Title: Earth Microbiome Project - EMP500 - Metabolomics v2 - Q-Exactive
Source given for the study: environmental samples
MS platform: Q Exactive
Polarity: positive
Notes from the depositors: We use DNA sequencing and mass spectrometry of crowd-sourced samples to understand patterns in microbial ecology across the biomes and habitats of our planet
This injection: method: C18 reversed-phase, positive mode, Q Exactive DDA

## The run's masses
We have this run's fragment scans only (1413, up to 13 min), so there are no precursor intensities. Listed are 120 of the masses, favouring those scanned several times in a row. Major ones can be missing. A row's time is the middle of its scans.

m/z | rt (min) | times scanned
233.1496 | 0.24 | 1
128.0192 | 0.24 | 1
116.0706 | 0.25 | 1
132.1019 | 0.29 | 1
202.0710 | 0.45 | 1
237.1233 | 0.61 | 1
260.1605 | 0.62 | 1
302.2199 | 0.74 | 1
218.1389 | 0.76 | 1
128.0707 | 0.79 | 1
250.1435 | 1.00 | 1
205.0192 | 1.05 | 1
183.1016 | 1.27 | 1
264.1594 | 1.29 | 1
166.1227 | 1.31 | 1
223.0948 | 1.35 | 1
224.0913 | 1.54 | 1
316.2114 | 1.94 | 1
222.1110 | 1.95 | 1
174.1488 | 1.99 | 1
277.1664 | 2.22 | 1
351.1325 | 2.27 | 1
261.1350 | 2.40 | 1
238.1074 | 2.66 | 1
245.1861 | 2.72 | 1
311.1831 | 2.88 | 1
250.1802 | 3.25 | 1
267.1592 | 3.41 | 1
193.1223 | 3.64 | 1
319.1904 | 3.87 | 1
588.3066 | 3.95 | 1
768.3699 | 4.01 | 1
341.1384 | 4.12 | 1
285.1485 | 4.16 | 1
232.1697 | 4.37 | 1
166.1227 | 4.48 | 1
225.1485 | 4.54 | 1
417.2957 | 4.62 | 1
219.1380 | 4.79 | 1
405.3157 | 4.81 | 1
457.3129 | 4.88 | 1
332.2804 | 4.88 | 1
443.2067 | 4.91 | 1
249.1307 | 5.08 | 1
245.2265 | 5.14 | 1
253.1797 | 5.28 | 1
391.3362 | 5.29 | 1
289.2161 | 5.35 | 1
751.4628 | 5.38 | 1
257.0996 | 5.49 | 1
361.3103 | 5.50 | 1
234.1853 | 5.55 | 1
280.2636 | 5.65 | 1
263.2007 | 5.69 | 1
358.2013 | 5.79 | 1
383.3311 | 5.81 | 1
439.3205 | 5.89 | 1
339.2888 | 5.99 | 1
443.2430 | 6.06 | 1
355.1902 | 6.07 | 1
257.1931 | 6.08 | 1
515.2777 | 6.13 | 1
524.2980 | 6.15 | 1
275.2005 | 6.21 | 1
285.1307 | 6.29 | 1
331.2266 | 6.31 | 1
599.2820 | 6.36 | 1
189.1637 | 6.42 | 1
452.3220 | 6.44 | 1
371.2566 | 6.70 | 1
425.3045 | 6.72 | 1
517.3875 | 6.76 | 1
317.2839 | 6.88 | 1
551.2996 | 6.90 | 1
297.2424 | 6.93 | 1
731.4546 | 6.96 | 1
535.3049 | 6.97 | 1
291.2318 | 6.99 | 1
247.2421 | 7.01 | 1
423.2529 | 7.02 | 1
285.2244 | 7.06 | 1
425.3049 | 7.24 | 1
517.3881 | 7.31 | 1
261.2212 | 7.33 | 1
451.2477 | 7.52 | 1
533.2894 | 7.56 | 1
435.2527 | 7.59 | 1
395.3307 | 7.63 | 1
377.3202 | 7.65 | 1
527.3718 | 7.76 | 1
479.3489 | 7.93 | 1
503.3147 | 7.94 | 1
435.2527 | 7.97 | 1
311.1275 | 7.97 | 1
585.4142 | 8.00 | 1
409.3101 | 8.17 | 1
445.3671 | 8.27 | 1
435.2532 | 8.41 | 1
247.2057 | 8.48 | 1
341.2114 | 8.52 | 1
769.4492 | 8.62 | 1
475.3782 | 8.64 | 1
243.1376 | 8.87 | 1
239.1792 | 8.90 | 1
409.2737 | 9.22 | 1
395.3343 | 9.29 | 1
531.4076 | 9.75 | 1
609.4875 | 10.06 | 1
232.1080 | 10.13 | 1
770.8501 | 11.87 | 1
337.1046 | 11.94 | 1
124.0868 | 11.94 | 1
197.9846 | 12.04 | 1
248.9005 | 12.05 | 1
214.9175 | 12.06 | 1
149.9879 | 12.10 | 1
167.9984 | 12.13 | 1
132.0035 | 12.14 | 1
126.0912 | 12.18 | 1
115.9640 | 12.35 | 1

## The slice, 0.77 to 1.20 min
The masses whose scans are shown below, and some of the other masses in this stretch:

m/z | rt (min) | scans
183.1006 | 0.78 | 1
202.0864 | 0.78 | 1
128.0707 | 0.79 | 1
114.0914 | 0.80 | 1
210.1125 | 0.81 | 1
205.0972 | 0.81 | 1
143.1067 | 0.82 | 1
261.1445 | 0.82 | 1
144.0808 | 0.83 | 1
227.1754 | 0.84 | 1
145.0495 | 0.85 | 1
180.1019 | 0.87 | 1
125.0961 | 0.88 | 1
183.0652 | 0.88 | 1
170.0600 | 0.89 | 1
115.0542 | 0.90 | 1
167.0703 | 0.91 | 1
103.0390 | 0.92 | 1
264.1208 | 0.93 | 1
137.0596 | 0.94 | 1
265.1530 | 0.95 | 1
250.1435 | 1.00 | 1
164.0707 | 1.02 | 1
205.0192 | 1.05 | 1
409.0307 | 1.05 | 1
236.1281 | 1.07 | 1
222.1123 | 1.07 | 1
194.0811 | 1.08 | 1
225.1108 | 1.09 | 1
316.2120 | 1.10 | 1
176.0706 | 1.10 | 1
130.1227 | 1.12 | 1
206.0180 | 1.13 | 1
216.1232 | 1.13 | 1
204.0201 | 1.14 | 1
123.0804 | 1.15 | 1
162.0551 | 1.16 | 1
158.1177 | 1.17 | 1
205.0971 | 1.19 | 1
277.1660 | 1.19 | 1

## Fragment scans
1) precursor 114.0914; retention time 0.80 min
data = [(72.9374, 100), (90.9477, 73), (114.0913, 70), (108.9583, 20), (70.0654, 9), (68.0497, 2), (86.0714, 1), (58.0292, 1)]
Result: Ion formula probably C6H12NO+. Much of the strong signal is not assigned to this ion.

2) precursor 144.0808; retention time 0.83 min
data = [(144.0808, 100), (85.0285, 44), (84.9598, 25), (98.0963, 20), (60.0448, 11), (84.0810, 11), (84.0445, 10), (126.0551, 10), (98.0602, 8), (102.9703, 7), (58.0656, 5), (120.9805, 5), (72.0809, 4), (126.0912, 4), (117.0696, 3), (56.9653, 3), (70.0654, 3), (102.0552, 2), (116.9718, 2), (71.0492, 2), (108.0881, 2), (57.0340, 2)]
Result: Ion formula probably C10H10N+. A better scan would help confirm this.

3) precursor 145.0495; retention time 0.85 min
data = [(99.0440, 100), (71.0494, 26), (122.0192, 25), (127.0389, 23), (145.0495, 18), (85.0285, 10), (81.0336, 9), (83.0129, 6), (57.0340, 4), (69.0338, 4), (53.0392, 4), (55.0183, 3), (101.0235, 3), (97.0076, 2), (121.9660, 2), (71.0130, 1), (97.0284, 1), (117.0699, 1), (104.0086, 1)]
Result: Composition C6H9O4+; not identified further. Confidence 1.00.
Fragment ions: 145.0495: C6H9O4+ precursor; 127.0389: C6H7O3+ loss of H2O; 99.0440: C5H7O2+ loss of CH2O2; 85.0285: C4H5O2+ loss of C2H4O2; 83.0129: C4H3O2+ loss of C2H6O2; 81.0336: C5H5O+ loss of CH2O2 + H2O; 71.0494: C4H7O+ loss of C2H2O3; 69.0338: C4H5O+ loss of C2H4O3; 57.0340: C3H5O+ loss of C3H4O3; 53.0392: C4H5+ loss of C2H4O4

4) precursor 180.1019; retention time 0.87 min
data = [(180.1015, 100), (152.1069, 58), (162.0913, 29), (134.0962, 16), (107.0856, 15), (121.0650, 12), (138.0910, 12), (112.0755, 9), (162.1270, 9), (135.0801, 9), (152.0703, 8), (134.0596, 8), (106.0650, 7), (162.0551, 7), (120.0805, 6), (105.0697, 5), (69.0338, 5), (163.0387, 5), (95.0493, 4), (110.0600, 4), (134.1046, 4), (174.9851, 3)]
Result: Ion C10H14NO2+, likely [M+H]+ of C10H13NO2; structure open. Confidence 0.75.
Fragment ions: 180.1015: C10H14NO2+ precursor; 162.0913: C10H12NO+ loss of H2O; 152.1069: C9H14NO+ loss of CO; 152.0703: C8H10NO2+ loss of C2H4; 138.0910: C8H12NO+ loss of C2H2O; 135.0801: C9H11O+ loss of CH3NO; 134.0962: C9H12N+ loss of CH2O2; 134.0596: C8H8NO+ loss of C2H6O; 121.0650: C8H9O+ loss of C2H5NO; 120.0805: C8H10N+ loss of C2H4O2; 112.0755: C6H10NO+ loss of C4H4O; 110.0600: C6H8NO+ loss of C4H6O; 107.0856: C8H11+ loss of C2H3NO2; 106.0650: C7H8N+ loss of C3H6O2; 105.0697: C8H9+ loss of C2H5NO2; 95.0493: C6H7O+ loss of C4H7NO; 69.0338: C4H5O+

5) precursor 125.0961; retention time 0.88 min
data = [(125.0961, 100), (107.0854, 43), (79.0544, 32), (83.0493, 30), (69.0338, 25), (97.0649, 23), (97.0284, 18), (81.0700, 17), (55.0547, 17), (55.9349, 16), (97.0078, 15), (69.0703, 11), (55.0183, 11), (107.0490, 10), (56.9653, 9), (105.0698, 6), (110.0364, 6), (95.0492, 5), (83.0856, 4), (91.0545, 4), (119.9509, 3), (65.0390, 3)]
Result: Composition C8H13O+; not identified further. Confidence 1.00.
Fragment ions: 125.0961: C8H13O+ precursor; 107.0854: C8H11+ loss of H2O; 97.0649: C6H9O+ loss of C2H4; 95.0492: C6H7O+ loss of C2H6; 91.0545: C7H7+; 83.0856: C6H11+ loss of C2H2O; 83.0493: C5H7O+ loss of C3H6; 81.0700: C6H9+ loss of C2H4O; 79.0544: C6H7+ loss of C2H6O; 69.0703: C5H9+ loss of C3H4O; 69.0338: C4H5O+ loss of C4H8; 65.0390: C5H5+ loss of C3H8O; 55.0547: C4H7+ loss of C4H6O; 55.0183: C3H3O+ loss of C5H10

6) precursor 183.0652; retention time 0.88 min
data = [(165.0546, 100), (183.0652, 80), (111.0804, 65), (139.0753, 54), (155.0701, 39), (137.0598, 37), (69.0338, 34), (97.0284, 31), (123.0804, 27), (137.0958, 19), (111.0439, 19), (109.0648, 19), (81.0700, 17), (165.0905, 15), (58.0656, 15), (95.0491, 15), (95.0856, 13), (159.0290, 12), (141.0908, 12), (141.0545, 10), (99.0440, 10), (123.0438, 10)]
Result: Composition C9H11O4+; not identified further. Confidence 0.99.
Fragment ions: 183.0652: C9H11O4+ precursor; 165.0546: C9H9O3+ loss of H2O; 155.0701: C8H11O3+ loss of CO; 141.0545: C7H9O3+ loss of C2H2O; 139.0753: C8H11O2+ loss of CO2; 137.0598: C8H9O2+ loss of CH2O2; 123.0438: C7H7O2+ loss of C2H4O2; 111.0804: C7H11O+ loss of C2O3; 111.0439: C6H7O2+ loss of C3H4O2; 109.0648: C7H9O+ loss of C2H2O3; 99.0440: C5H7O2+ loss of C4H4O2; 97.0284: C5H5O2+ loss of C4H6O2; 95.0856: C7H11+ loss of C2O4; 95.0491: C6H7O+ loss of C3H4O3; 81.0700: C6H9+; 69.0338: C4H5O+

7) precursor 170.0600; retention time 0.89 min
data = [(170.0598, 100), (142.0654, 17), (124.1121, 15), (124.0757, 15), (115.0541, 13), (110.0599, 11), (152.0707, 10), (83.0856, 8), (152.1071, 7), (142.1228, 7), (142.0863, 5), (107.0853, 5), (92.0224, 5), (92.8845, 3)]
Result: Ion formula probably C11H8NO+. May be an in-source fragment.

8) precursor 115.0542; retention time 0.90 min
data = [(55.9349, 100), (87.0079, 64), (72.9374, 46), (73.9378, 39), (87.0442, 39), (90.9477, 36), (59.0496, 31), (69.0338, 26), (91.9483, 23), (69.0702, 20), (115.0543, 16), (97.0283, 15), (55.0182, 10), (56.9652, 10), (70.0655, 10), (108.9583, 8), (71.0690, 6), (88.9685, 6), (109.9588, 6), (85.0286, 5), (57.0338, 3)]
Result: Likely inorganic or metal-containing ion. A better scan would help confirm this. Confidence 0.78.

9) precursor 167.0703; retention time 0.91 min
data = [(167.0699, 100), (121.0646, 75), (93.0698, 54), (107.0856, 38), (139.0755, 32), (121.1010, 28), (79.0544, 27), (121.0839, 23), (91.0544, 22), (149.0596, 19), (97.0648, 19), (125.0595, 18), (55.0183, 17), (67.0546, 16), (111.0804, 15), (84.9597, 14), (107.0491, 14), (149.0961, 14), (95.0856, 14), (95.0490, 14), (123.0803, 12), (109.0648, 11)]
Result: Composition C9H11O3+; not identified further. Confidence 1.00.
Fragment ions: 167.0699: C9H11O3+ precursor; 149.0596: C9H9O2+ loss of H2O; 139.0755: C8H11O2+ loss of CO; 125.0595: C7H9O2+ loss of C2H2O; 123.0803: C8H11O+ loss of CO2; 121.0646: C8H9O+ loss of CH2O2; 111.0804: C7H11O+ loss of C2O2; 109.0648: C7H9O+ loss of C2H2O2; 107.0491: C7H7O+ loss of C2H4O2; 97.0648: C6H9O+ loss of C3H2O2; 95.0856: C7H11+ loss of C2O3; 95.0490: C6H7O+ loss of C3H4O2; 93.0698: C7H9+ loss of C2H2O3; 91.0544: C7H7+ loss of C2H4O3; 79.0544: C6H7+ loss of C3H4O3; 67.0546: C5H7+; 55.0183: C3H3O+

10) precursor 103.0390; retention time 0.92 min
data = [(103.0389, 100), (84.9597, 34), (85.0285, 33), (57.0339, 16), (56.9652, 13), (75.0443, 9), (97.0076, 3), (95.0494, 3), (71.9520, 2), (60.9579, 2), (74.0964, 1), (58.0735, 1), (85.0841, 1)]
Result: Ion C4H7O3+, likely [M+H]+ of C4H6O3; structure open. Confidence 0.97.
Ranked candidates for C4H6O3 [M+H]+: 0.06 Acetoacetic acid, CC(=O)CC(=O)O; 0.06 O=C1CC(O)CO1; 0.05 3,4-dihydroxybut-3-en-2-one, CC(=O)C(O)=CO; 0.83 something else
Fragment ions: 103.0389: C4H7O3+ precursor; 85.0285: C4H5O2+ loss of H2O; 75.0443: C3H7O2+ loss of CO; 57.0339: C3H5O+ loss of CH2O2

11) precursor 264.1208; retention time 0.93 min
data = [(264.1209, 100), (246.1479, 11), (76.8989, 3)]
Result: Composition C12H19NNaO4+; not identified further. Another ion of the same compound would help confirm this.

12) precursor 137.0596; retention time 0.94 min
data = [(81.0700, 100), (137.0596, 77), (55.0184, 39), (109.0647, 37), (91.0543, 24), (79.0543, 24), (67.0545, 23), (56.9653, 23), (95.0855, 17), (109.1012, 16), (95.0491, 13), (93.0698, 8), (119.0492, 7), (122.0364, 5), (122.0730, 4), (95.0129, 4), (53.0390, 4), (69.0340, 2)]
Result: Composition C8H9O2+; not identified further. Confidence 0.99.
Fragment ions: 137.0596: C8H9O2+ precursor; 119.0492: C8H7O+ loss of H2O; 109.0647: C7H9O+ loss of CO; 95.0491: C6H7O+ loss of C2H2O; 93.0698: C7H9+ loss of CO2; 91.0543: C7H7+ loss of CH2O2; 81.0700: C6H9+ loss of C2O2; 79.0543: C6H7+ loss of C2H2O2; 67.0545: C5H7+ loss of C3H2O2; 55.0184: C3H3O+ loss of C5H6O

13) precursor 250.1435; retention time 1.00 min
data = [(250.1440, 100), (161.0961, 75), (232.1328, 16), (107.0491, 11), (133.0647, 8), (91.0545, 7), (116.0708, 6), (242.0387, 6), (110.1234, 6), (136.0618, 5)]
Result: Composition C14H20NO3+; not identified further. Confidence 0.99.
Fragment ions: 250.1440: C14H20NO3+ precursor; 232.1328: C14H18NO2+ loss of H2O; 161.0961: C11H13O+ loss of C3H7NO2; 133.0647: C9H9O+; 116.0708: C5H10NO2+; 107.0491: C7H7O+; 91.0545: C7H7+

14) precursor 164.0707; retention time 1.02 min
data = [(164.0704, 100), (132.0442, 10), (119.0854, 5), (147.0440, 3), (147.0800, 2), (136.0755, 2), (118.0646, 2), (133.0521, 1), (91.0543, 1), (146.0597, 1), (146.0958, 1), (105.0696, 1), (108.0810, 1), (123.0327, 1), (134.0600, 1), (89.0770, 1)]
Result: Ion C9H10NO2+, likely [M+H]+ of C9H9NO2; structure open. Confidence 0.80.
Fragment ions: 164.0704: C9H10NO2+ precursor; 147.0440: C9H7O2+ loss of NH3; 146.0597: C9H8NO+ loss of H2O; 136.0755: C8H10NO+ loss of CO; 134.0600: C8H8NO+ loss of CH2O; 133.0521: C8H7NO+•; 132.0442: C8H6NO+ loss of CH4O; 118.0646: C8H8N+ loss of CH2O2; 108.0810: C7H10N+ loss of C2O2; 105.0696: C8H9+ loss of CHNO2; 91.0543: C7H7+ loss of C2H3NO2

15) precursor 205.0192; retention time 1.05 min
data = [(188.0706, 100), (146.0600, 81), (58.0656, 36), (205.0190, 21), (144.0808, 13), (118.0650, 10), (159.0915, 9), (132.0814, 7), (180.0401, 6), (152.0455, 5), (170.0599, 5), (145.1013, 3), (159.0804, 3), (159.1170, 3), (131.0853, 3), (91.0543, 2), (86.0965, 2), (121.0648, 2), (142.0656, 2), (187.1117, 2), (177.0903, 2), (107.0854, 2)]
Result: No annotation.

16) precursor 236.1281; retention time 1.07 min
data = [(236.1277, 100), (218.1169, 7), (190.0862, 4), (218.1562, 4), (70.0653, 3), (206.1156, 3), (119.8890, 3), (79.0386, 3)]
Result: Ion C13H18NO3+, likely [M+H]+ of C13H17NO3; structure open. Confidence 0.81.
Ranked candidates for C13H17NO3 [M+H]+: 0.11 Virosine B, O=C1C=C2CC3C(O)CC2(O1)C1CCCCN31; 0.05 10-Hydroxydarlingine, Cc1oc2c(c(=O)c1C)C1CCC(C2O)N1C; 0.04 OCC1C(C=Cc2ccoc2)ON2CCCC12; 0.80 something else
Fragment ions: 236.1277: C13H18NO3+ precursor; 218.1169: C13H16NO2+ loss of H2O; 190.0862: C11H12NO2+ loss of C2H6O; 79.0386: C2H7O3+; 70.0653: C4H8N+

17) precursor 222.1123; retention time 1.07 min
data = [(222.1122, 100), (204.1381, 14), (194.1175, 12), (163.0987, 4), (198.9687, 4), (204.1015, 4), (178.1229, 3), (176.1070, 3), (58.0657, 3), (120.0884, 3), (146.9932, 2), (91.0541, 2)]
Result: Composition C12H16NO3+; not identified further. Confidence 0.95.
Ranked candidates for C12H15NO3 [M+H]+: 0.09 1,3,3-trimethyl-2-oxo-3a,4-dihydroindole-5-carboxylic acid, CN1C(=O)C(C)(C)C2CC(C(=O)O)=CC=C21; 0.04 CC12CN3CC(C)(C1=O)C(=O)C(C)(C3)C2=O; 0.87 something else
Fragment ions: 222.1122: C12H16NO3+ precursor; 204.1015: C12H14NO2+ loss of H2O; 194.1175: C11H16NO2+ loss of CO; 178.1229: C11H16NO+ loss of CO2; 176.1070: C11H14NO+ loss of CH2O2; 163.0987: C10H13NO+•; 91.0541: C7H7+; 58.0657: C3H8N+

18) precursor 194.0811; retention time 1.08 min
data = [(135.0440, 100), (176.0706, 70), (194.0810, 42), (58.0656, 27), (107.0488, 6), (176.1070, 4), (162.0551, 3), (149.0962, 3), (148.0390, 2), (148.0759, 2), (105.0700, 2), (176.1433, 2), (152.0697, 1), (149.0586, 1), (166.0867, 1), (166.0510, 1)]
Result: Composition C10H12NO3+; not identified further. Confidence 1.00.
Ranked candidates for C10H11NO3 [M+H]+: 0.06 N-acetyl-alpha-phenylglycine, CC(=O)NC(C(=O)O)c1ccccc1; 0.05 N-[(E)-2-(2,5-dihydroxyphenyl)ethenyl]-N-methylformamide, CN(C=O)C=Cc1cc(O)ccc1O; 0.89 something else
Fragment ions: 194.0810: C10H12NO3+ precursor; 176.0706: C10H10NO2+ loss of H2O; 135.0440: C8H7O2+ loss of C2H5NO; 107.0488: C7H7O+ loss of C3H5NO2; 58.0656: C3H8N+

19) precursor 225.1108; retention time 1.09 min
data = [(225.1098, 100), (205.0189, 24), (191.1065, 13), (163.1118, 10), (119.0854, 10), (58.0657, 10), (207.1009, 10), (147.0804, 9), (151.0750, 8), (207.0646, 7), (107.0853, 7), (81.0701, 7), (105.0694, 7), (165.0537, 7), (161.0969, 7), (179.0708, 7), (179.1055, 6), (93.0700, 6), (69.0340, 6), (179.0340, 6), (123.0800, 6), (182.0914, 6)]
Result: Losses from the precursor: H2O to 207.1009, CH2O2 to 179.1055. Fragments with one fitting formula: 163.1118 C11H15O+, 123.0800 C8H11O+, 119.0854 C9H11+, 107.0853 C8H11+, 105.0694 C8H9+, 93.0700 C7H9+, 81.0701 C6H9+.

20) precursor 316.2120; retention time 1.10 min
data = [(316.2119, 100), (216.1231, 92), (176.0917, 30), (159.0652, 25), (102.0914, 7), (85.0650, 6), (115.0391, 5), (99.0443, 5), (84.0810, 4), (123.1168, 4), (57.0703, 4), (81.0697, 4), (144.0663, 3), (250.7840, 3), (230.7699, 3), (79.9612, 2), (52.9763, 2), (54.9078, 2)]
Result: [M+H]+ of C16H29NO5; best candidate, uncertain: COC(=O)CCC(=O)OCCN1C(C)(C)CC(O)CC1(C)C. Confidence 0.65.
Ranked candidates for C16H29NO5 [M+H]+: 0.65 COC(=O)CCC(=O)OCCN1C(C)(C)CC(O)CC1(C)C; 0.06 C=C(CC(=O)OC)OOCCN1C(C)(C)CC(O)CC1(C)C; 0.03 COC(=O)CCC(=O)OCCN1C(C)(C)CCC(O)C1(C)C; 0.26 something else
Fragment ions: 316.2119: C16H30NO5+ precursor; 216.1231: C10H18NO4+; 176.0917: C7H14NO4+; 159.0652: C7H11O4+; 115.0391: C5H7O3+; 102.0914: C5H12NO+; 99.0443: C5H7O2+; 85.0650: C5H9O+; 84.0810: C5H10N+

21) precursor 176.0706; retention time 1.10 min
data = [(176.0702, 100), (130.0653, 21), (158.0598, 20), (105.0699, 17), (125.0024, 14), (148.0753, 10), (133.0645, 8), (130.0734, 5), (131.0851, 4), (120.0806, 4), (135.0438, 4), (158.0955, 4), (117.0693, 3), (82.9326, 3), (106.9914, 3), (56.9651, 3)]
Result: Ion C10H10NO2+, likely [M+H]+ of C10H9NO2; structure open. Confidence 0.92.
Ranked candidates for C10H9NO2 [M+H]+: 0.09 7-hydroxy-4-methyl-1H-quinolin-2-one, Cc1cc(=O)[nH]c2cc(O)ccc12; 0.04 Indole-3-acetic acid, O=C(O)Cc1c[nH]c2ccccc12; 0.03 7-hydroxy-8-methyl-1H-quinolin-4-one, Cc1c(O)ccc2c(=O)cc[nH]c12; 0.84 something else
Fragment ions: 176.0702: C10H10NO2+ precursor; 158.0598: C10H8NO+ loss of H2O; 148.0753: C9H10NO+ loss of CO; 135.0438: C8H7O2+ loss of C2H3N; 133.0645: C9H9O+ loss of HNCO; 130.0653: C9H8N+ loss of CH2O2; 120.0806: C8H10N+ loss of C2O2; 117.0693: C9H9+ loss of CHNO2; 105.0699: C8H9+ loss of C2HNO2

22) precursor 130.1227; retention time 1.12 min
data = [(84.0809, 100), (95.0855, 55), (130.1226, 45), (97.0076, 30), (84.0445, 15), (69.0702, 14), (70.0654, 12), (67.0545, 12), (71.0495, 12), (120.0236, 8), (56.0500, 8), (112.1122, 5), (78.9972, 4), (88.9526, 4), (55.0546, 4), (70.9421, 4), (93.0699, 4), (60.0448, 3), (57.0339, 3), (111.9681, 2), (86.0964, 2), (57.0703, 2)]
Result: Composition C7H16NO+; not identified further. Confidence 0.99.
Fragment ions: 130.1226: C7H16NO+ precursor; 112.1122: C7H14N+ loss of H2O; 95.0855: C7H11+ loss of H2O + NH3; 84.0809: C5H10N+ loss of C2H6O; 71.0495: C4H7O+ loss of C3H9N; 70.0654: C4H8N+ loss of C3H8O; 69.0702: C5H9+ loss of C2H7NO; 67.0545: C5H7+; 56.0500: C3H6N+ loss of C4H10O; 55.0546: C4H7+ loss of C3H9NO

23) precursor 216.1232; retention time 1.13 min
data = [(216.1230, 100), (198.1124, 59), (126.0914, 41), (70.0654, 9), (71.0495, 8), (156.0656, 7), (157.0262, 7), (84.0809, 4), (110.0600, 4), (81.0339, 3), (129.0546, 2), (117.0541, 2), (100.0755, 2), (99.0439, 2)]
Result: Composition C10H18NO4+; not identified further. Confidence 1.00.
Fragment ions: 216.1230: C10H18NO4+ precursor; 198.1124: C10H16NO3+ loss of H2O; 156.0656: C7H10NO3+ loss of C3H8O; 126.0914: C7H12NO+ loss of C3H6O3; 110.0600: C6H8NO+; 84.0809: C5H10N+; 81.0339: C5H5O+; 71.0495: C4H7O+; 70.0654: C4H8N+

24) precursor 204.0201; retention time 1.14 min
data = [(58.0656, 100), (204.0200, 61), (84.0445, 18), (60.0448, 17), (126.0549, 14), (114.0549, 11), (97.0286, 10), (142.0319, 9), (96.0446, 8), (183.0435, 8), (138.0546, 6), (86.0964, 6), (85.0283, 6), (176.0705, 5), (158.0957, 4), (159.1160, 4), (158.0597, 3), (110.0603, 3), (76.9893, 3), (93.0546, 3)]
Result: Fragments with one fitting formula: 126.0549 C6H8NO2+.

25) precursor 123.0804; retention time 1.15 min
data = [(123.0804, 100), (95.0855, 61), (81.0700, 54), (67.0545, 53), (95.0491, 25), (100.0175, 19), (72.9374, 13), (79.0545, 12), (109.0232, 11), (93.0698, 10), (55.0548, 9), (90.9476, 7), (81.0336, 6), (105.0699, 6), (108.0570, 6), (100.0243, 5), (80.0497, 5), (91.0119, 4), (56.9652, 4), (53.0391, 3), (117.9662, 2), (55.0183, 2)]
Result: Composition C8H11O+; not identified further. Confidence 1.00.
Fragment ions: 123.0804: C8H11O+ precursor; 105.0699: C8H9+ loss of H2O; 95.0855: C7H11+ loss of CO; 95.0491: C6H7O+ loss of C2H4; 93.0698: C7H9+ loss of CH2O; 81.0700: C6H9+ loss of C2H2O; 81.0336: C5H5O+ loss of C3H6; 79.0545: C6H7+ loss of C2H4O; 67.0545: C5H7+ loss of C3H4O; 55.0548: C4H7+ loss of C4H4O; 53.0391: C4H5+ loss of C4H6O

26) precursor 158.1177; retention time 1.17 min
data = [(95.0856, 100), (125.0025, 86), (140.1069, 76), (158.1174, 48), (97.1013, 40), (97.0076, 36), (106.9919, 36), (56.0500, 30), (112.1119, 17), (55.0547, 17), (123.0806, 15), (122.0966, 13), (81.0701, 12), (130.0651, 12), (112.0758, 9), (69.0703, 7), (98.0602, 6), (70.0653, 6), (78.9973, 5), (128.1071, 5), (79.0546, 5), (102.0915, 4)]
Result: Composition C8H16NO2+; not identified further. Confidence 0.99.
Fragment ions: 158.1174: C8H16NO2+ precursor; 140.1069: C8H14NO+ loss of H2O; 128.1071: C7H14NO+ loss of CH2O; 123.0806: C8H11O+ loss of H2O + NH3; 122.0966: C8H12N+ loss of 2 H2O; 112.1119: C7H14N+ loss of CH2O2; 112.0758: C6H10NO+ loss of C2H6O; 102.0915: C5H12NO+ loss of C3H4O; 98.0602: C5H8NO+ loss of C3H8O; 97.1013: C7H13+ loss of CH3NO2; 95.0856: C7H11+ loss of CH5NO2; 81.0701: C6H9+ loss of C2H7NO2; 79.0546: C6H7+; 70.0653: C4H8N+ loss of C4H8O2; 69.0703: C5H9+ loss of C3H7NO2; 56.0500: C3H6N+; 55.0547: C4H7+

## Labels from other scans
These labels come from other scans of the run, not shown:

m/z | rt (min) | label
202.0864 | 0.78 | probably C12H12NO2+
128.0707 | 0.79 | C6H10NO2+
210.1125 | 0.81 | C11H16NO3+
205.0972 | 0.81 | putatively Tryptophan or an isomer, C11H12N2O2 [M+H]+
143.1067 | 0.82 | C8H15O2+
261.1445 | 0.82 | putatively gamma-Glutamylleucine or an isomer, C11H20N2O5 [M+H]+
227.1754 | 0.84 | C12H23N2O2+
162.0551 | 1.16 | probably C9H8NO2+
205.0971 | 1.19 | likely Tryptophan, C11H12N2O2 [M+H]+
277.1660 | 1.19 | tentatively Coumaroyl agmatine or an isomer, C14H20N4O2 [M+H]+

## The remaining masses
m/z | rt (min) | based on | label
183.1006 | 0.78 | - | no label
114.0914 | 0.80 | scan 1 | tentatively C6H12NO+ (the spectrum may be mixed)
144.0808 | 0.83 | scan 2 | tentatively C10H10N+
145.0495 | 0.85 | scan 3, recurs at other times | C6H9O4+ (perhaps background, or a peak's tail)
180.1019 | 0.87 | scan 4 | probably C10H13NO2 [M+H]+
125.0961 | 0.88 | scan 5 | C8H13O+
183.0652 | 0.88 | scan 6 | C9H11O4+
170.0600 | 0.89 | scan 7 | tentatively C11H8NO+
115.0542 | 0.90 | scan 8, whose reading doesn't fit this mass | no label
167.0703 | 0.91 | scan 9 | C9H11O3+
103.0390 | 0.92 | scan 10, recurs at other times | probably C4H6O3 [M+H]+ (perhaps background, or a peak's tail)
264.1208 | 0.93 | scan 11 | probably C12H19NNaO4+
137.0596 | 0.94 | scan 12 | C8H9O2+
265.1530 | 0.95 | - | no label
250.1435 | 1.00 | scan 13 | C14H20NO3+
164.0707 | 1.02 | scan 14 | probably C9H9NO2 [M+H]+
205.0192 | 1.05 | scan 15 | no label
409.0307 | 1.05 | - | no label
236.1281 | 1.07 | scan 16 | probably C13H17NO3 [M+H]+
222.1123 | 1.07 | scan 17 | C12H16NO3+
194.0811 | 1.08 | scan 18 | C10H12NO3+
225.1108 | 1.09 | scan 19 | no label
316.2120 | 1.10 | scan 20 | tentatively COC(=O)CCC(=O)OCCN1C(C)(C)CC(O)CC1(C)C, C16H29NO5 [M+H]+, usually a lab contaminant
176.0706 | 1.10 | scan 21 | probably C10H9NO2 [M+H]+
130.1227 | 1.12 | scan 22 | C7H16NO+
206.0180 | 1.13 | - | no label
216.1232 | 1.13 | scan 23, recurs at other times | C10H18NO4+ (perhaps background, or a peak's tail)
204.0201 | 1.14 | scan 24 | no label
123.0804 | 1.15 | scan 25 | C8H11O+
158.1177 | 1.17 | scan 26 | C8H16NO2+